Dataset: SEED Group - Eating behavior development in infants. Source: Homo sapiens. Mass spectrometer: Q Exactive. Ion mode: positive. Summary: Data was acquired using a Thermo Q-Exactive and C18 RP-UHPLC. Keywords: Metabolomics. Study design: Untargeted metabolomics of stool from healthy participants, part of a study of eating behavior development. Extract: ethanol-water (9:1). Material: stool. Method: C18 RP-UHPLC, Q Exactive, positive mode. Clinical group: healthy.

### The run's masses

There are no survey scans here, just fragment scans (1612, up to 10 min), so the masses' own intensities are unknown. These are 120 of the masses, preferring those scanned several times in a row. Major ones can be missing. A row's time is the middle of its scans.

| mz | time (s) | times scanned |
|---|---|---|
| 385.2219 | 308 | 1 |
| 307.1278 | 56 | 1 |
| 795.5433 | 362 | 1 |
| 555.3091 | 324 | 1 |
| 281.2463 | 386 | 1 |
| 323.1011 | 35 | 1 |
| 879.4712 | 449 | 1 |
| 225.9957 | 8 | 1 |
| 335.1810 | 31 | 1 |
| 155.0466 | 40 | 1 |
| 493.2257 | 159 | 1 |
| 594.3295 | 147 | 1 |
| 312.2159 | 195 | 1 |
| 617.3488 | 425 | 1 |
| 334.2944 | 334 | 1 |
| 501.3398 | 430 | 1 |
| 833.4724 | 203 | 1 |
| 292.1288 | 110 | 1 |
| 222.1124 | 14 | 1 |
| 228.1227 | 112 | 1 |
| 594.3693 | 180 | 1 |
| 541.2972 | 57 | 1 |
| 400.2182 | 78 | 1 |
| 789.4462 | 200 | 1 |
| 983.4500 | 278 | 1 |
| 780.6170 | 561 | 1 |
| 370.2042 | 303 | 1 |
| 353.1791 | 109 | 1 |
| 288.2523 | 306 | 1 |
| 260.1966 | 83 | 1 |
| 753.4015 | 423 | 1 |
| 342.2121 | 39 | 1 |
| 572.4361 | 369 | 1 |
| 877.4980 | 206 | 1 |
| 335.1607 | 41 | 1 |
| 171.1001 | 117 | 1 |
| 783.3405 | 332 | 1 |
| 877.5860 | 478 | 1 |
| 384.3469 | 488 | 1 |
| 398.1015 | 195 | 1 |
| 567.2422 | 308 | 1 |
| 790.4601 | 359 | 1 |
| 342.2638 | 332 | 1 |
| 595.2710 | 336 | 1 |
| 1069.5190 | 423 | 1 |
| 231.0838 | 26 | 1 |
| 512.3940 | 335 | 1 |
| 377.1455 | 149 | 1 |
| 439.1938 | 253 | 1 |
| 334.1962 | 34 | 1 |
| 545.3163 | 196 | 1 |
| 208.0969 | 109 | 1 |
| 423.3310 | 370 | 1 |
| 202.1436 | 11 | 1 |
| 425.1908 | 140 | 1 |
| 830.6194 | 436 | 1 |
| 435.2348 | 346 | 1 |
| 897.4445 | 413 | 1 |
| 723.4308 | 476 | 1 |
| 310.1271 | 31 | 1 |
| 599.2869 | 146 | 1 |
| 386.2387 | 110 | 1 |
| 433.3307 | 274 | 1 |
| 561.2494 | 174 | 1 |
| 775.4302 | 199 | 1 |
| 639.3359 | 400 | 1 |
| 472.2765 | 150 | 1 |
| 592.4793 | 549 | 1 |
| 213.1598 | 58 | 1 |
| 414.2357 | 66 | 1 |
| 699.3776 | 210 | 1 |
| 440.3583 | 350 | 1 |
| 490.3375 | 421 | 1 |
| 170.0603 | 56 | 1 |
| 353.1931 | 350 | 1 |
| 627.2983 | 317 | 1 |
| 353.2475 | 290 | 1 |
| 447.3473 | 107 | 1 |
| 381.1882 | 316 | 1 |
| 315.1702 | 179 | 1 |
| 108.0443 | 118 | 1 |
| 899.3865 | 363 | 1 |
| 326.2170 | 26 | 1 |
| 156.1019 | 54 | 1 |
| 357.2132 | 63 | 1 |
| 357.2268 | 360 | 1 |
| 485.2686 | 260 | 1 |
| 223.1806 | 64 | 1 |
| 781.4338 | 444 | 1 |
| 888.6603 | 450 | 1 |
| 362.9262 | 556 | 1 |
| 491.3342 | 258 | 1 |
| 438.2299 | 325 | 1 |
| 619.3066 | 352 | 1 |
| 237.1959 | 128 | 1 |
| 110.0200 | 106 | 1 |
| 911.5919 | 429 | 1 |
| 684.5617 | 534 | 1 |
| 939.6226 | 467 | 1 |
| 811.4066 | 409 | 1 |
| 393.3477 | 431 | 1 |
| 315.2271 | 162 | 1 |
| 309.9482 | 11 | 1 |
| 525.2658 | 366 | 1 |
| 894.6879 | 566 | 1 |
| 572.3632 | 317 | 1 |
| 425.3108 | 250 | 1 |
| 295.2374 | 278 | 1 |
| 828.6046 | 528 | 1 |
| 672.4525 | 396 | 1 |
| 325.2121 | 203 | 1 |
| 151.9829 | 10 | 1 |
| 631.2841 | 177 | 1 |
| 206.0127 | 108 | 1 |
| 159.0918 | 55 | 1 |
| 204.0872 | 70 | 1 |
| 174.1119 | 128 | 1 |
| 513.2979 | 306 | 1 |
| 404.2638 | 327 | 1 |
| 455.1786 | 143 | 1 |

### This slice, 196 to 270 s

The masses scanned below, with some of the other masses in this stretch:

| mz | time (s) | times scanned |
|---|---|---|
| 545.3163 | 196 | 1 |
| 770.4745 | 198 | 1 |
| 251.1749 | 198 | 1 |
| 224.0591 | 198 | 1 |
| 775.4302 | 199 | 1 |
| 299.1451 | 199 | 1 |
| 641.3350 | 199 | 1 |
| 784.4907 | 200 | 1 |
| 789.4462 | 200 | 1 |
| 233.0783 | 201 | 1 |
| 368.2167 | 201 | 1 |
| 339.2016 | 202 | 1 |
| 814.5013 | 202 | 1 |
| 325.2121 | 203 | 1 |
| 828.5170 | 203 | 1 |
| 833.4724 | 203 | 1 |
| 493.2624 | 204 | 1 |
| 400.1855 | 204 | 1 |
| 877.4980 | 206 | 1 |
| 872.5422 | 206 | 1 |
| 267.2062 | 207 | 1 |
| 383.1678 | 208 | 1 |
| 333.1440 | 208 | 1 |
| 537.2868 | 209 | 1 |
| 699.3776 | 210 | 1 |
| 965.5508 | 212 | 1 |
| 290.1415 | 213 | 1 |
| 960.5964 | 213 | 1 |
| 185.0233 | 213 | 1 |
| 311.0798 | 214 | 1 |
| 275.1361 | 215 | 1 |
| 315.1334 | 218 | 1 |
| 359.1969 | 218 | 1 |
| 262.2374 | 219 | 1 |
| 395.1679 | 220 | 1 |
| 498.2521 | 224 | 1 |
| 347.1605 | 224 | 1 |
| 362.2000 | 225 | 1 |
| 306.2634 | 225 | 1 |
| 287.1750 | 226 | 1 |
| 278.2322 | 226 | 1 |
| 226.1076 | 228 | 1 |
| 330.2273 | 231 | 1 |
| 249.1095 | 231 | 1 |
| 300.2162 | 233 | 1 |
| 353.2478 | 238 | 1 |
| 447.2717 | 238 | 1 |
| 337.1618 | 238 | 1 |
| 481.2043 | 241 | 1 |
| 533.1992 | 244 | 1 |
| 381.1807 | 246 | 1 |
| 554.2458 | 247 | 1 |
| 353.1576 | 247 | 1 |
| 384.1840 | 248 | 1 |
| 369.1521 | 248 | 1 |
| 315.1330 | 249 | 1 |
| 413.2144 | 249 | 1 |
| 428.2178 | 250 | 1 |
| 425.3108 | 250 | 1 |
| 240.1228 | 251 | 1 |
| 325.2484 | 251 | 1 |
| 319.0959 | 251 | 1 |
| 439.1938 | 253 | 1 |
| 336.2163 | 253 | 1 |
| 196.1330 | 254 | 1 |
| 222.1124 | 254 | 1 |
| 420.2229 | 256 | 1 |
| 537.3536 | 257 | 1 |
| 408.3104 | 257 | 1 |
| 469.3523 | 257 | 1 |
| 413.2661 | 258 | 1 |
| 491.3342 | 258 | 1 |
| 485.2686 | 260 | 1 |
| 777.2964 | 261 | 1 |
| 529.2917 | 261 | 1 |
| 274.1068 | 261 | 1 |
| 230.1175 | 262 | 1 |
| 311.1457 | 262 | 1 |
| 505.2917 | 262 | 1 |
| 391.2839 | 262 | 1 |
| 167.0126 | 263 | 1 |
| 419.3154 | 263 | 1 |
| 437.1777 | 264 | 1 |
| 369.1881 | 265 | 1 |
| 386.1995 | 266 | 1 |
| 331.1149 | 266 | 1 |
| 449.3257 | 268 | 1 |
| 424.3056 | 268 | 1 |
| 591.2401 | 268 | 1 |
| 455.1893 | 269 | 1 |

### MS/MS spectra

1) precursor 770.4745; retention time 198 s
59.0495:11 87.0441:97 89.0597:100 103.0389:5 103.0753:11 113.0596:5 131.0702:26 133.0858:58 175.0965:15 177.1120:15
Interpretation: Ion formula probably C33H72NO18+.
Peak formulas, by exact mass:
- 59.0495 C3H7O+
- 87.0441 C4H7O2+
- 89.0597 C4H9O2+
- 103.0389 C4H7O3+
- 103.0753 C5H11O2+
- 113.0596 C6H9O2+
- 131.0702 C6H11O3+
- 175.0965 C8H15O4+
- 177.1120 C8H17O4+

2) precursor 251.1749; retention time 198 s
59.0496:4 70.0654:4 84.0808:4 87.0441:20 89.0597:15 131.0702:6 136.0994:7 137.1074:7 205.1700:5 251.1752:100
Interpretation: Ion C14H23N2O2+, likely [M+H]+ of C14H22N2O2; structure open.
Peak formulas, by exact mass:
- 59.0496 C3H7O+ loss of C11H16N2O
- 70.0654 C4H8N+ loss of C10H15NO2
- 84.0808 C5H10N+ loss of C9H13NO2
- 87.0441 C4H7O2+ loss of C10H16N2
- 136.0994 C8H12N2+•
- 137.1074 C8H13N2+ loss of C6H10O2
- 205.1700 C13H21N2+ loss of CH2O2
- 251.1752 C14H23N2O2+ (precursor)

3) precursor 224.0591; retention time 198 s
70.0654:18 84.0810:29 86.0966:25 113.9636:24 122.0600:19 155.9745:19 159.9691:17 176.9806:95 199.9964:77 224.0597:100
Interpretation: Fragments with one fitting formula: 122.0600 C7H8NO+, 86.0966 C5H12N+, 84.0810 C5H10N+, 70.0654 C4H8N+. Possible markers: 86.0966 (leucine or isoleucine immonium), 84.0810 (lysine or pipecolate immonium), 70.0654 (proline immonium).

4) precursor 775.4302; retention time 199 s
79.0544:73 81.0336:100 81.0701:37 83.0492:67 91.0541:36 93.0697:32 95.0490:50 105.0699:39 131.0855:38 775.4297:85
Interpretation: Fragments with one fitting formula: 131.0855 C10H11+, 105.0699 C8H9+, 95.0490 C6H7O+, 93.0697 C7H9+, 91.0541 C7H7+, 83.0492 C5H7O+, 81.0701 C6H9+, 81.0336 C5H5O+, 79.0544 C6H7+. Possible markers: 91.0541 (benzyl or tropylium).

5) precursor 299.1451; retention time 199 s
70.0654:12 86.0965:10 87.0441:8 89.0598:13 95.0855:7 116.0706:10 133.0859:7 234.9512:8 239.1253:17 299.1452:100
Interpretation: Neutral losses: C2H4O2 to 239.1253. Fragments with one fitting formula: 116.0706 C5H10NO2+, 95.0855 C7H11+, 89.0598 C4H9O2+, 87.0441 C4H7O2+, 86.0965 C5H12N+, 70.0654 C4H8N+. Possible markers: 89.0598 (polyethylene glycol unit), 86.0965 (leucine or isoleucine immonium), 70.0654 (proline immonium).

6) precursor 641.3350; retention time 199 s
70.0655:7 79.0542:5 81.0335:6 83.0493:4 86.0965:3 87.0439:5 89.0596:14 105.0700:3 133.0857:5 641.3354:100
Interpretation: Fragments with one fitting formula: 105.0700 C8H9+, 89.0596 C4H9O2+, 87.0439 C4H7O2+, 86.0965 C5H12N+, 83.0493 C5H7O+, 81.0335 C5H5O+, 79.0542 C6H7+, 70.0655 C4H8N+. Possible markers: 89.0596 (polyethylene glycol unit), 86.0965 (leucine or isoleucine immonium), 70.0655 (proline immonium).

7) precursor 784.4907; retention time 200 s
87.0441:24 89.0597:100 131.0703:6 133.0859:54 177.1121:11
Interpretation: Likely HO-PEG17-OH, OCCOCCOCCOCCOCCOCCOCCOCCOCCOCCOCCOCCOCCOCCOCCOCCOCCO (C34H70O18, [M+NH4]+). Likely class: Organooxygen compounds.
Peak formulas, by exact mass:
- 87.0441 C4H7O2+
- 89.0597 C4H9O2+ (*CCOCCO)
- 131.0703 C6H11O3+
- 177.1121 C8H17O4+ (*CCOCCOCCOCCO)
Candidates for C34H70O18 [M+NH4]+, with the chance of each:
- HO-PEG17-OH, OCCOCCOCCOCCOCCOCCOCCOCCOCCOCCOCCOCCOCCOCCOCCOCCOCCO (87%)
- none of these (13%)

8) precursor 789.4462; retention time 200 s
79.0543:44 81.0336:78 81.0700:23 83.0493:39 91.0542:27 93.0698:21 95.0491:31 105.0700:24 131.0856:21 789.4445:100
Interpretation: Comes out with scan 7, and the two masses fit one molecule, C34H70O18, as [M+NH4]+ there and [M+Na]+ here. [M+Na]+ of C34H70O18; best candidate, uncertain: HO-PEG17-OH, OCCOCCOCCOCCOCCOCCOCCOCCOCCOCCOCCOCCOCCOCCOCCOCCOCCO. This ion alone may not settle the call.
Peak formulas, by exact mass:
- 79.0543 C6H7+
- 81.0336 C5H5O+
- 81.0700 C6H9+
- 83.0493 C5H7O+
- 91.0542 C7H7+
- 93.0698 C7H9+
- 95.0491 C6H7O+
- 105.0700 C8H9+
- 131.0856 C10H11+
- 789.4445 C34H70NaO18+ (precursor)

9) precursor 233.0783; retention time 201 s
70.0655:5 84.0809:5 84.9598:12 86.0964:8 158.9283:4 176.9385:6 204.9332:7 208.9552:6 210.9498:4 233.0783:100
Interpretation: Fragments with one fitting formula: 86.0964 C5H12N+, 84.0809 C5H10N+, 70.0655 C4H8N+. Possible markers: 86.0964 (leucine or isoleucine immonium), 84.0809 (lysine or pipecolate immonium), 70.0655 (proline immonium).

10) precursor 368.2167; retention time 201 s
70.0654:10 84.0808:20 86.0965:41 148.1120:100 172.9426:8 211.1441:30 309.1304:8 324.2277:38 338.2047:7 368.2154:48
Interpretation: Neutral losses: CO2 to 324.2277. Fragments with one fitting formula: 148.1120 C10H14N+, 86.0965 C5H12N+, 84.0808 C5H10N+, 70.0654 C4H8N+. Possible markers: 86.0965 (leucine or isoleucine immonium), 84.0808 (lysine or pipecolate immonium). Tentative formulas, best first: C18H30N3O5+, score 0.08.

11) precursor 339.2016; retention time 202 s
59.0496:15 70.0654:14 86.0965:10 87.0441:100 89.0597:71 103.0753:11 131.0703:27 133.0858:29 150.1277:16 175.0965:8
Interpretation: Fragments with one fitting formula: 150.1277 C10H16N+, 131.0703 C6H11O3+, 103.0753 C5H11O2+, 89.0597 C4H9O2+, 87.0441 C4H7O2+, 86.0965 C5H12N+, 70.0654 C4H8N+, 59.0496 C3H7O+. Possible markers: 89.0597 (polyethylene glycol unit). Tentative formulas, best first: C16H27N4O4+, score 0.21.

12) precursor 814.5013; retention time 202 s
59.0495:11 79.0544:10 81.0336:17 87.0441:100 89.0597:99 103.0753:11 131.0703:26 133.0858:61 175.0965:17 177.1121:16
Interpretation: Ion C35H76NO19+, likely [M+NH4]+ of C35H72O19; structure open. A better scan would help confirm this.
Peak formulas, by exact mass:
- 59.0495 C3H7O+
- 79.0544 C6H7+
- 81.0336 C5H5O+
- 87.0441 C4H7O2+
- 89.0597 C4H9O2+
- 103.0753 C5H11O2+
- 131.0703 C6H11O3+
- 175.0965 C8H15O4+
- 177.1121 C8H17O4+
Candidates for C35H72O19 [M+NH4]+, with the chance of each:
- OCCOCCOCCOCCOCCOCCOCCOCCOCCOCCOCCOCCOCCOCCOCCOCCOCC(O)CO (in silico) (6%)
- OCCOCCOCCOCCOCC(COCCOCCOCCO)(COCCOCCOCCOCCO)COCCOCCOCCOCCO (4%)
- none of these (90%)

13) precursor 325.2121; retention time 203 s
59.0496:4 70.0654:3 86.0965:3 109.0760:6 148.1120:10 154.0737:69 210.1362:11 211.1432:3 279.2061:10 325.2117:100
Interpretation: Ion formula probably C17H29N2O4+.
Peak formulas, by exact mass:
- 59.0496 C3H7O+
- 86.0965 C5H12N+
- 109.0760 C6H9N2+
- 148.1120 C10H14N+ loss of C7H15NO4
- 154.0737 C7H10N2O2+•
- 210.1362 C11H18N2O2+•
- 211.1432 C11H19N2O2+ loss of C6H10O2
- 279.2061 C16H27N2O2+ loss of CH2O2
- 325.2117 C17H29N2O4+ (precursor)

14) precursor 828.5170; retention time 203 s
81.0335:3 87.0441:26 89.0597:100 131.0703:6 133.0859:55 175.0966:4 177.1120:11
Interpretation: Likely OCCOCCOCCOCCOCCOCCOCCOCCOCCOCCOCCOCCOCCOCCOCCOCCOCCOCCO (C36H74O19, [M+NH4]+). Likely class: Organooxygen compounds.
Peak formulas, by exact mass:
- 87.0441 C4H7O2+
- 89.0597 C4H9O2+ (*CCOCCO)
- 131.0703 C6H11O3+
- 177.1120 C8H17O4+ (*CCOCCOCCOCCO)
Candidates for C36H74O19 [M+NH4]+, with the chance of each:
- OCCOCCOCCOCCOCCOCCOCCOCCOCCOCCOCCOCCOCCOCCOCCOCCOCCOCCO (70%)
- none of these (30%)

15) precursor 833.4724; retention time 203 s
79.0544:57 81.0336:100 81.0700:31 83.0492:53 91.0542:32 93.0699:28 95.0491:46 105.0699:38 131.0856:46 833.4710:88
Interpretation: Appears at about the same time as scan 14, and together they fit one molecule, C36H74O19, as [M+NH4]+ there and [M+Na]+ here. [M+Na]+ of C36H74O19; best candidate, uncertain: OCCOCCOCCOCCOCCOCCOCCOCCOCCOCCOCCOCCOCCOCCOCCOCCOCCOCCO. Likely class: Organooxygen compounds. This ion alone may not settle the call.
Peak formulas, by exact mass:
- 79.0544 C6H7+
- 81.0336 C5H5O+
- 81.0700 C6H9+
- 83.0492 C5H7O+
- 91.0542 C7H7+
- 93.0699 C7H9+
- 95.0491 C6H7O+
- 105.0699 C8H9+
- 131.0856 C10H11+
- 833.4710 C36H74NaO19+ (precursor)

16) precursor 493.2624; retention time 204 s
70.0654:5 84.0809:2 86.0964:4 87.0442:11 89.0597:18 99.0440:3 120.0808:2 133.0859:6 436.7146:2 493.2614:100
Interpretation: Fragments with one fitting formula: 120.0808 C8H10N+, 99.0440 C5H7O2+, 89.0597 C4H9O2+, 87.0442 C4H7O2+, 86.0964 C5H12N+, 84.0809 C5H10N+, 70.0654 C4H8N+. Possible markers: 89.0597 (polyethylene glycol unit), 86.0964 (leucine or isoleucine immonium), 70.0654 (proline immonium).

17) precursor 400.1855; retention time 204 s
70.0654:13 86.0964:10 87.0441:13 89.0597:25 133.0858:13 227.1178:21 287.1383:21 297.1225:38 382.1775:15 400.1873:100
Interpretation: Ion formula probably C21H26N3O5+.
Peak formulas, by exact mass:
- 70.0654 C4H8N+
- 86.0964 C5H12N+
- 87.0441 C4H7O2+
- 227.1178 C14H15N2O+ loss of C7H11NO4
- 287.1383 C16H19N2O3+ loss of C5H7NO2
- 297.1225 C17H17N2O3+ loss of C4H9NO2
- 382.1775 C21H24N3O4+ loss of H2O
- 400.1873 C21H26N3O5+ (precursor)
Candidates for C21H25N3O5 [M+H]+, with the chance of each:
- COC1=C(C)C(=O)C2=C(C1=O)C1COC3C4CC5C(C(C2N2CCOC52)N13)N4C (10%)
- none of these (90%)

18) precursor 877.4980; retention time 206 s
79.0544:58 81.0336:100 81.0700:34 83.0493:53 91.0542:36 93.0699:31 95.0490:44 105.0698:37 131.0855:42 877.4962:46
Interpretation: [M+Na]+ of C38H78O20; best candidate, uncertain: OCCOCCOCCOCCOCCOCCOCCOCCOCCOCCOCCOCCOCCOCCOCCOCCOCCOCCOCCO. Likely class: Organooxygen compounds. This ion alone may not settle the call.
Peak formulas, by exact mass:
- 79.0544 C6H7+
- 81.0336 C5H5O+
- 81.0700 C6H9+
- 83.0493 C5H7O+
- 91.0542 C7H7+
- 93.0699 C7H9+
- 95.0490 C6H7O+
- 105.0698 C8H9+
- 131.0855 C10H11+
- 877.4962 C38H78NaO20+ (precursor)

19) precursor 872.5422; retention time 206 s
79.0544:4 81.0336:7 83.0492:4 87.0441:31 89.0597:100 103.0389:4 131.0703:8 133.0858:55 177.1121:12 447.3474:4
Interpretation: Comes out with scan 18, and the two masses fit one molecule, C38H78O20, as [M+Na]+ there and [M+NH4]+ here. Likely OCCOCCOCCOCCOCCOCCOCCOCCOCCOCCOCCOCCOCCOCCOCCOCCOCCOCCOCCO (C38H78O20, [M+NH4]+). Likely class: Organooxygen compounds.
Peak formulas, by exact mass:
- 81.0336 C5H5O+
- 87.0441 C4H7O2+
- 89.0597 C4H9O2+ (*CCOCCO)
- 103.0389 C4H7O3+
- 131.0703 C6H11O3+
- 177.1121 C8H17O4+ (*CCOCCOCCOCCO)
Candidates for C38H78O20 [M+NH4]+, with the chance of each:
- OCCOCCOCCOCCOCCOCCOCCOCCOCCOCCOCCOCCOCCOCCOCCOCCOCCOCCOCCO (71%)
- none of these (29%)

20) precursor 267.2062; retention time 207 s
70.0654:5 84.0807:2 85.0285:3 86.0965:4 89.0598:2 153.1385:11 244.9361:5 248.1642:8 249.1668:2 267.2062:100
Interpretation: Ion formula probably C15H27N2O2+.
Peak formulas, by exact mass:
- 70.0654 C4H8N+ loss of C11H19NO2
- 84.0807 C5H10N+ loss of C10H17NO2
- 85.0285 C4H5O2+ loss of C11H22N2
- 86.0965 C5H12N+ loss of C10H15NO2
- 153.1385 C9H17N2+ loss of C6H10O2
- 267.2062 C15H27N2O2+ (precursor)

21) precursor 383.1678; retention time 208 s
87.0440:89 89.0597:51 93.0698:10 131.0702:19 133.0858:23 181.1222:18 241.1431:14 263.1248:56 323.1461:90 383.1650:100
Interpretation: Neutral losses: C2H4O2 to 323.1461. Fragments with one fitting formula: 131.0702 C6H11O3+, 93.0698 C7H9+, 89.0597 C4H9O2+, 87.0440 C4H7O2+. Possible markers: 89.0597 (polyethylene glycol unit).

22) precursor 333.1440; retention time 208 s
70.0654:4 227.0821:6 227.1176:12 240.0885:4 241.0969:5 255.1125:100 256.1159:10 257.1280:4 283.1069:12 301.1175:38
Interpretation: Ion C17H21N2O5+, likely [M+H]+ of C17H20N2O5; structure open.
Peak formulas, by exact mass:
- 227.0821 C13H11N2O2+ loss of C4H10O3
- 227.1176 C14H15N2O+ loss of C3H6O4
- 241.0969 C14H13N2O2+ loss of C3H8O3
- 255.1125 C15H15N2O2+ loss of C2H6O3
- 257.1280 C15H17N2O2+ loss of C2H4O3
- 283.1069 C16H15N2O3+
- 301.1175 C16H17N2O4+ loss of CH4O

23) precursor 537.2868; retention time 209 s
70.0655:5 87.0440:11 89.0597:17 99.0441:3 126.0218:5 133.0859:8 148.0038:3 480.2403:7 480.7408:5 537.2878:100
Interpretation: Fragments with one fitting formula: 99.0441 C5H7O2+, 89.0597 C4H9O2+, 87.0440 C4H7O2+, 70.0655 C4H8N+. Possible markers: 89.0597 (polyethylene glycol unit), 70.0655 (proline immonium).

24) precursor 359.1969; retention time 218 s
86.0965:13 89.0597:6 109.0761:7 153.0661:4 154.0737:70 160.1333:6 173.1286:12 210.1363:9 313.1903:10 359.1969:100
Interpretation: Ion formula probably C20H27N2O4+.
Peak formulas, by exact mass:
- 86.0965 C5H12N+
- 109.0761 C6H9N2+
- 153.0661 C7H9N2O2+
- 154.0737 C7H10N2O2+•
- 160.1333 C8H18NO2+ loss of C12H9NO2
- 173.1286 C8H17N2O2+ loss of C12H10O2
- 210.1363 C11H18N2O2+•
- 313.1903 C19H25N2O2+ loss of CH2O2
- 359.1969 C20H27N2O4+ (precursor)

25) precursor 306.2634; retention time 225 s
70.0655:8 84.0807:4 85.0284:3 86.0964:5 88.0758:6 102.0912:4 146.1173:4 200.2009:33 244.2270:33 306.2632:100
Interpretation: Ion formula C16H36NO4+; adduct and structure open.
Peak formulas, by exact mass:
- 70.0655 C4H8N+
- 84.0807 C5H10N+
- 85.0284 C4H5O2+
- 86.0964 C5H12N+
- 88.0758 C4H10NO+
- 102.0912 C5H12NO+
- 146.1173 C7H16NO2+ loss of C9H20O2
- 200.2009 C12H26NO+ loss of C4H10O3
- 244.2270 C14H30NO2+ loss of C2H6O2
- 306.2632 C16H36NO4+ (precursor)

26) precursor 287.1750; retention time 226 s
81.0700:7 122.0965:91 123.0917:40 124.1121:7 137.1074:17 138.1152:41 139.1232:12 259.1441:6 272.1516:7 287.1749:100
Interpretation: Ion C17H23N2O2+, likely [M+H]+ of C17H22N2O2; structure open.
Peak formulas, by exact mass:
- 81.0700 C6H9+
- 122.0965 C8H12N+ loss of C9H11NO2
- 123.0917 C7H11N2+ loss of C10H12O2
- 124.1121 C8H14N+ loss of C9H9NO2
- 137.1074 C8H13N2+ loss of C9H10O2
- 139.1232 C8H15N2+ loss of C9H8O2
- 259.1441 C15H19N2O2+ loss of C2H4
- 287.1749 C17H23N2O2+ (precursor)

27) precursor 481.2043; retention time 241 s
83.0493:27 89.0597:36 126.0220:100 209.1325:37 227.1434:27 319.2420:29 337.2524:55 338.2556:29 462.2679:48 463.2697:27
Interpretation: Fragments with one fitting formula: 89.0597 C4H9O2+, 83.0493 C5H7O+. Possible markers: 89.0597 (polyethylene glycol unit).

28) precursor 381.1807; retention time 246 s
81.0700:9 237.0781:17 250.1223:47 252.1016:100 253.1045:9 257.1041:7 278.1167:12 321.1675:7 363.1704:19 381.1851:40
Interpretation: Ion C22H25N2O4+, likely [M+H]+ of C22H24N2O4; structure open.
Peak formulas, by exact mass:
- 81.0700 C6H9+
- 237.0781 C15H11NO2+•
- 250.1223 C17H16NO+ loss of C5H9NO3
- 252.1016 C16H14NO2+ loss of C6H11NO2
- 278.1167 C18H16NO2+ loss of C4H9NO2
- 363.1704 C22H23N2O3+ loss of H2O
- 381.1851 C22H25N2O4+ (precursor)
Candidates for C22H24N2O4 [M+H]+, with the chance of each:
- COc1ccc2c(c1)N1C(=O)CC3OCC=C4CN5CCC26C1C3C4CC56O (7%)
- COc1ccc2c(c1)C13CCN4CC5=CCOC6CC(=O)N2C1C6C5CC43O (4%)
- none of these (89%)

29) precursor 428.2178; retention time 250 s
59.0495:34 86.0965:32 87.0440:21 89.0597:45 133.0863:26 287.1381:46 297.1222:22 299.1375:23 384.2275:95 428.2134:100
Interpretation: Neutral losses: CO2 to 384.2275. Tentative formulas, best first: C23H30N3O5+, score 0.64. Top candidate: [M+H]+ of C23H29N3O5. Assuming C23H30N3O5+: fragment formulas: 384.2275 C22H30N3O3+, 299.1375 C17H19N2O3+, 297.1222 C17H17N2O3+, 287.1381 C16H19N2O3+, 87.0440 C4H7O2+, 86.0965 C5H12N+, 59.0495 C3H7O+.

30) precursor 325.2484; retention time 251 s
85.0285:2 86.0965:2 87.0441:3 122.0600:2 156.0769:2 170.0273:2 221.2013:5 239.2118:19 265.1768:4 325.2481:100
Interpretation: Ion formula C18H33N2O3+; adduct and structure open.
Peak formulas, by exact mass:
- 85.0285 C4H5O2+
- 86.0965 C5H12N+
- 87.0441 C4H7O2+
- 122.0600 C7H8NO+
- 221.2013 C14H25N2+ loss of C4H8O3
- 239.2118 C14H27N2O+ loss of C4H6O2
- 325.2481 C18H33N2O3+ (precursor)

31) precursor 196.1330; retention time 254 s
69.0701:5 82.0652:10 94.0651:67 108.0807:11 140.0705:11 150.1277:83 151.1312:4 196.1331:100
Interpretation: Ion formula C11H18NO2+; adduct and structure open.
Peak formulas, by exact mass:
- 69.0701 C5H9+ loss of C6H9NO2
- 82.0652 C5H8N+ loss of C6H10O2
- 94.0651 C6H8N+ loss of C5H10O2
- 108.0807 C7H10N+ loss of C4H8O2
- 140.0705 C7H10NO2+ loss of C4H8
- 150.1277 C10H16N+ loss of CH2O2
- 196.1331 C11H18NO2+ (precursor)

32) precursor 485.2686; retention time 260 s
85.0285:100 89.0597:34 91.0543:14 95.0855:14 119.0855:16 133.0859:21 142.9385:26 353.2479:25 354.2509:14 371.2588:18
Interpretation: Fragments with one fitting formula: 119.0855 C9H11+, 95.0855 C7H11+, 91.0543 C7H7+, 89.0597 C4H9O2+, 85.0285 C4H5O2+. Possible markers: 89.0597 (polyethylene glycol unit).

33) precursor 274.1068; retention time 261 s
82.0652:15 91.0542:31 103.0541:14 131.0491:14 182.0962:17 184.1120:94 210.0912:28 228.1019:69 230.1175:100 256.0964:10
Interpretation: Ion formula C15H16NO4+; adduct and structure open.
Peak formulas, by exact mass:
- 82.0652 C5H8N+ loss of C10H8O4
- 91.0542 C7H7+ loss of C8H9NO4
- 103.0541 C8H7+ loss of C7H9NO4
- 131.0491 C9H7O+ loss of C6H9NO3
- 182.0962 C13H12N+ loss of C2H4O4
- 184.1120 C13H14N+ loss of C2H2O4
- 210.0912 C14H12NO+ loss of CH2O2 + H2O
- 228.1019 C14H14NO2+ loss of CH2O2
- 230.1175 C14H16NO2+ loss of CO2
- 256.0964 C15H14NO3+ loss of H2O

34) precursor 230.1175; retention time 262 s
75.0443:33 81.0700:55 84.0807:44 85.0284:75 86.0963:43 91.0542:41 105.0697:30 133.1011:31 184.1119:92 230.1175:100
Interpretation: Ion formula C14H16NO2+; adduct and structure open. A better scan would help confirm this.
Peak formulas, by exact mass:
- 75.0443 C3H7O2+ loss of C11H9N
- 81.0700 C6H9+ loss of C8H7NO2
- 84.0807 C5H10N+ loss of C9H6O2
- 85.0284 C4H5O2+ loss of C10H11N
- 91.0542 C7H7+ loss of C7H9NO2
- 105.0697 C8H9+ loss of C6H7NO2
- 184.1119 C13H14N+ loss of CH2O2
- 230.1175 C14H16NO2+ (precursor)

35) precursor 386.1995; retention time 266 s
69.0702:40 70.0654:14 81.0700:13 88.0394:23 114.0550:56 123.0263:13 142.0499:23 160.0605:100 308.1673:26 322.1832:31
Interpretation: Ion formula probably C19H32NO5S+.
Peak formulas, by exact mass:
- 69.0702 C5H9+
- 70.0654 C4H8N+
- 81.0700 C6H9+
- 88.0394 C3H6NO2+
- 114.0550 C5H8NO2+
- 123.0263 C7H7S+
- 142.0499 C6H8NO3+
- 160.0605 C6H10NO4+
- 308.1673 C17H26NO2S+ loss of C2H6O3
- 322.1832 C18H28NO2S+ loss of CH2O2 + H2O

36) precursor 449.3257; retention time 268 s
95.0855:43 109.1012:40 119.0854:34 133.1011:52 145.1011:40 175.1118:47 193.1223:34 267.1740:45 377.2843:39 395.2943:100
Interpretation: Ion formula C27H45O5+; adduct and structure open. Likely class: Steroids and steroid derivatives.
Peak formulas, by exact mass:
- 95.0855 C7H11+
- 109.1012 C8H13+
- 119.0854 C9H11+
- 145.1011 C11H13+
- 175.1118 C12H15O+
- 193.1223 C12H17O2+
- 377.2843 C27H37O+
- 395.2943 C27H39O2+ loss of 3 H2O

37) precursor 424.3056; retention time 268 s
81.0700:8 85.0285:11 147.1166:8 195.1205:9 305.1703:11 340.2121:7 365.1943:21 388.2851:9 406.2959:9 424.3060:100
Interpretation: Lipid: CAR 17:3;O (C24H41NO5, [M+H]+). The places of the oxygens and of any double bond are not determined.
Peak formulas, by exact mass:
- 81.0700 C6H9+
- 85.0285 C4H5O2+
- 147.1166 C11H15+
- 340.2121 C18H30NO5+ loss of C6H12
- 388.2851 C24H38NO3+ loss of 2 H2O
- 406.2959 C24H40NO4+ loss of H2O
- 424.3060 C24H42NO5+ (precursor)

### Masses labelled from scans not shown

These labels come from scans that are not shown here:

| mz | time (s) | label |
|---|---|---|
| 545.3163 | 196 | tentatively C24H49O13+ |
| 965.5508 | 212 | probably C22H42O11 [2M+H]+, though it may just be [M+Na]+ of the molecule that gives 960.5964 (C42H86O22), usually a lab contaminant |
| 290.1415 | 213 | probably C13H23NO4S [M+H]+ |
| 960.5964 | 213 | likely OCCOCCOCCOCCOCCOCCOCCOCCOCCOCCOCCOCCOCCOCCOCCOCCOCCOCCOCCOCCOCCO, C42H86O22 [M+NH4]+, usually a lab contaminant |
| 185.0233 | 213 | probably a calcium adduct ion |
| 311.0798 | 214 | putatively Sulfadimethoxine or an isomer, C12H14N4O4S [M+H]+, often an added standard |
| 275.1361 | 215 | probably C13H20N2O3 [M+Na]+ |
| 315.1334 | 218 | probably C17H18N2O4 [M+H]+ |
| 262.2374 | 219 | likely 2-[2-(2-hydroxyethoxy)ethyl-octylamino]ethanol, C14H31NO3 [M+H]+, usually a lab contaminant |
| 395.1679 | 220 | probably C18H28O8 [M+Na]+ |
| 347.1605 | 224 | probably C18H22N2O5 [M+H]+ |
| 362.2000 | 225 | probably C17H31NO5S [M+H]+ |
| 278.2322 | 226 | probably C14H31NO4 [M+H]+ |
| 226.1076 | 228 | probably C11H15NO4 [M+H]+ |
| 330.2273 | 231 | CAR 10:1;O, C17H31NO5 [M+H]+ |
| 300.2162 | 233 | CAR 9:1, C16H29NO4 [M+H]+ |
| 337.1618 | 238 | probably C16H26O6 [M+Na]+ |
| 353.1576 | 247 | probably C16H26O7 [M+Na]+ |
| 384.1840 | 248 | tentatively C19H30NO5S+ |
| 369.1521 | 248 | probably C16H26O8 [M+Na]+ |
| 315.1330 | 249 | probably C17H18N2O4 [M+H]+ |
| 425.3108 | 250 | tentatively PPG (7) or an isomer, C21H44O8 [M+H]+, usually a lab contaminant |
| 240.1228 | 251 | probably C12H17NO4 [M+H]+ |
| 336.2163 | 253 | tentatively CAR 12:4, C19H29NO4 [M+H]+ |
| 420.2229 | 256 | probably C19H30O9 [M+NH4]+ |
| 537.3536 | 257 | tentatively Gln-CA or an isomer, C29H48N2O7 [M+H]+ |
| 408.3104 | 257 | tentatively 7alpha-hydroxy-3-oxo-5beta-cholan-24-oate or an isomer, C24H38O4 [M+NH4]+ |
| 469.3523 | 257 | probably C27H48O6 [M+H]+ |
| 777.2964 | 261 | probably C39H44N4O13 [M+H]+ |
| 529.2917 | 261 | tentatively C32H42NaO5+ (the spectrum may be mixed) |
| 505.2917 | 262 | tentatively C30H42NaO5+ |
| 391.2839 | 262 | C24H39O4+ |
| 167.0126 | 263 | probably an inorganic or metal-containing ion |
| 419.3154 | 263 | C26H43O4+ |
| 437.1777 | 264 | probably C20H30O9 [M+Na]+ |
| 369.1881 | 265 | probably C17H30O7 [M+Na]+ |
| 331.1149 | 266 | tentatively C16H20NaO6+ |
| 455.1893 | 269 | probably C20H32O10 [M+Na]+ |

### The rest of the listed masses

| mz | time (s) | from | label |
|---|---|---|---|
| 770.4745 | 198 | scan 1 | tentatively C33H72NO18+ |
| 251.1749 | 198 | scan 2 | probably C14H22N2O2 [M+H]+ |
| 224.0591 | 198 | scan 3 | not assigned |
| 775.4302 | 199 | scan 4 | not assigned |
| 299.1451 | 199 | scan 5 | not assigned |
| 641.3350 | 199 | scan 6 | not assigned |
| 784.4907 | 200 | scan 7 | likely HO-PEG17-OH, C34H70O18 [M+NH4]+, usually a lab contaminant |
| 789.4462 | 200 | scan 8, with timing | probably [M+Na]+ of the molecule that gives 784.4907 (likely HO-PEG17-OH), usually a lab contaminant |
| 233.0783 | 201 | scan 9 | not assigned |
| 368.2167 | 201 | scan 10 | not assigned |
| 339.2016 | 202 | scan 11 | not assigned |
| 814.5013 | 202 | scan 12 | probably C35H72O19 [M+NH4]+ |
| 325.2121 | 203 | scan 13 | tentatively C17H29N2O4+ |
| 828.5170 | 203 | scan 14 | likely OCCOCCOCCOCCOCCOCCOCCOCCOCCOCCOCCOCCOCCOCCOCCOCCOCCOCCO, C36H74O19 [M+NH4]+, usually a lab contaminant |
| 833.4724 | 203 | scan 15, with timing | probably [M+Na]+ of the molecule that gives 828.5170 (C36H74O19), usually a lab contaminant |
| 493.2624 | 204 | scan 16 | not assigned |
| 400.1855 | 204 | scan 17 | tentatively C21H26N3O5+ |
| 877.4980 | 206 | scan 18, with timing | probably [M+Na]+ of the molecule that gives 872.5422 (C38H78O20), usually a lab contaminant |
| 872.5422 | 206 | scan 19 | likely OCCOCCOCCOCCOCCOCCOCCOCCOCCOCCOCCOCCOCCOCCOCCOCCOCCOCCOCCO, C38H78O20 [M+NH4]+, usually a lab contaminant |
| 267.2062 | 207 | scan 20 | tentatively C15H27N2O2+ |
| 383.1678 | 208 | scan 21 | not assigned |
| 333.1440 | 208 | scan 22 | probably C17H20N2O5 [M+H]+ |
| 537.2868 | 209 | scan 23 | not assigned |
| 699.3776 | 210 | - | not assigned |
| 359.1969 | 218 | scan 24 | tentatively C20H27N2O4+ |
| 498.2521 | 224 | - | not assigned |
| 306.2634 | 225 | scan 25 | C16H36NO4+ |
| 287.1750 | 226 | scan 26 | probably C17H22N2O2 [M+H]+ |
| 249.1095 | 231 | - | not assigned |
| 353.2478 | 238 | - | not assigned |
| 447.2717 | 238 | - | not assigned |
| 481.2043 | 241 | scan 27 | not assigned |
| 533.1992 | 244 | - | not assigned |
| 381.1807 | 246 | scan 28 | probably C22H24N2O4 [M+H]+ |
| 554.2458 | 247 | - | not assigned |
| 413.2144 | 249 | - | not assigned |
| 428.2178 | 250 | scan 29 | not assigned |
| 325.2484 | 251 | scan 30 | C18H33N2O3+ |
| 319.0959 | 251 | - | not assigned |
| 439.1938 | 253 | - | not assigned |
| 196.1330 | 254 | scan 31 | C11H18NO2+ |
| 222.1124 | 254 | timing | probably [M+H-H2O]+ of the molecule that gives 240.1228 (C12H17NO4) |
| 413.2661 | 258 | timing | probably [M+Na]+ of the molecule that gives 408.3104 (tentatively 7alpha-hydroxy-3-oxo-5beta-cholan-24-oate or an isomer) |
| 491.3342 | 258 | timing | probably [M+Na]+ of the molecule that gives 469.3523 (C27H48O6) |
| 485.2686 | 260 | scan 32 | not assigned |
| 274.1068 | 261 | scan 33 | C15H16NO4+ |
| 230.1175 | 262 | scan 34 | probably C14H16NO2+ |
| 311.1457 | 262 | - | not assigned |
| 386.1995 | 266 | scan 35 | tentatively C19H32NO5S+ |
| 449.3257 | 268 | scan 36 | C27H45O5+ |
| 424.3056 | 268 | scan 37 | CAR 17:3;O, C24H41NO5 [M+H]+ |
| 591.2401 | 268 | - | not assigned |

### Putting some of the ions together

- At 200 s, 2 masses probably come from one molecule, likely HO-PEG17-OH (C34H70O18), usually a lab contaminant: 784.4907 [M+NH4]+ and 789.4462 [M+Na]+.
- At 203 s, 2 masses probably come from one molecule, likely OCCOCCOCCOCCOCCOCCOCCOCCOCCOCCOCCOCCOCCOCCOCCOCCOCCOCCO (C36H74O19), usually a lab contaminant: 828.5170 [M+NH4]+ and 833.4724 [M+Na]+.
- At 206 s, 2 masses probably come from one molecule, likely OCCOCCOCCOCCOCCOCCOCCOCCOCCOCCOCCOCCOCCOCCOCCOCCOCCOCCOCCO (C38H78O20), usually a lab contaminant: 872.5422 [M+NH4]+ and 877.4980 [M+Na]+.
- At 251 s, 2 masses probably come from one molecule, C12H17NO4: 240.1228 [M+H]+ and 222.1124 [M+H-H2O]+.
- At 257 s, 2 masses probably come from one molecule, tentatively 7alpha-hydroxy-3-oxo-5beta-cholan-24-oate or an isomer (C24H38O4): 408.3104 [M+NH4]+ and 413.2661 [M+Na]+.
- At 257 s, 2 masses probably come from one molecule, C27H48O6: 469.3523 [M+H]+ and 491.3342 [M+Na]+.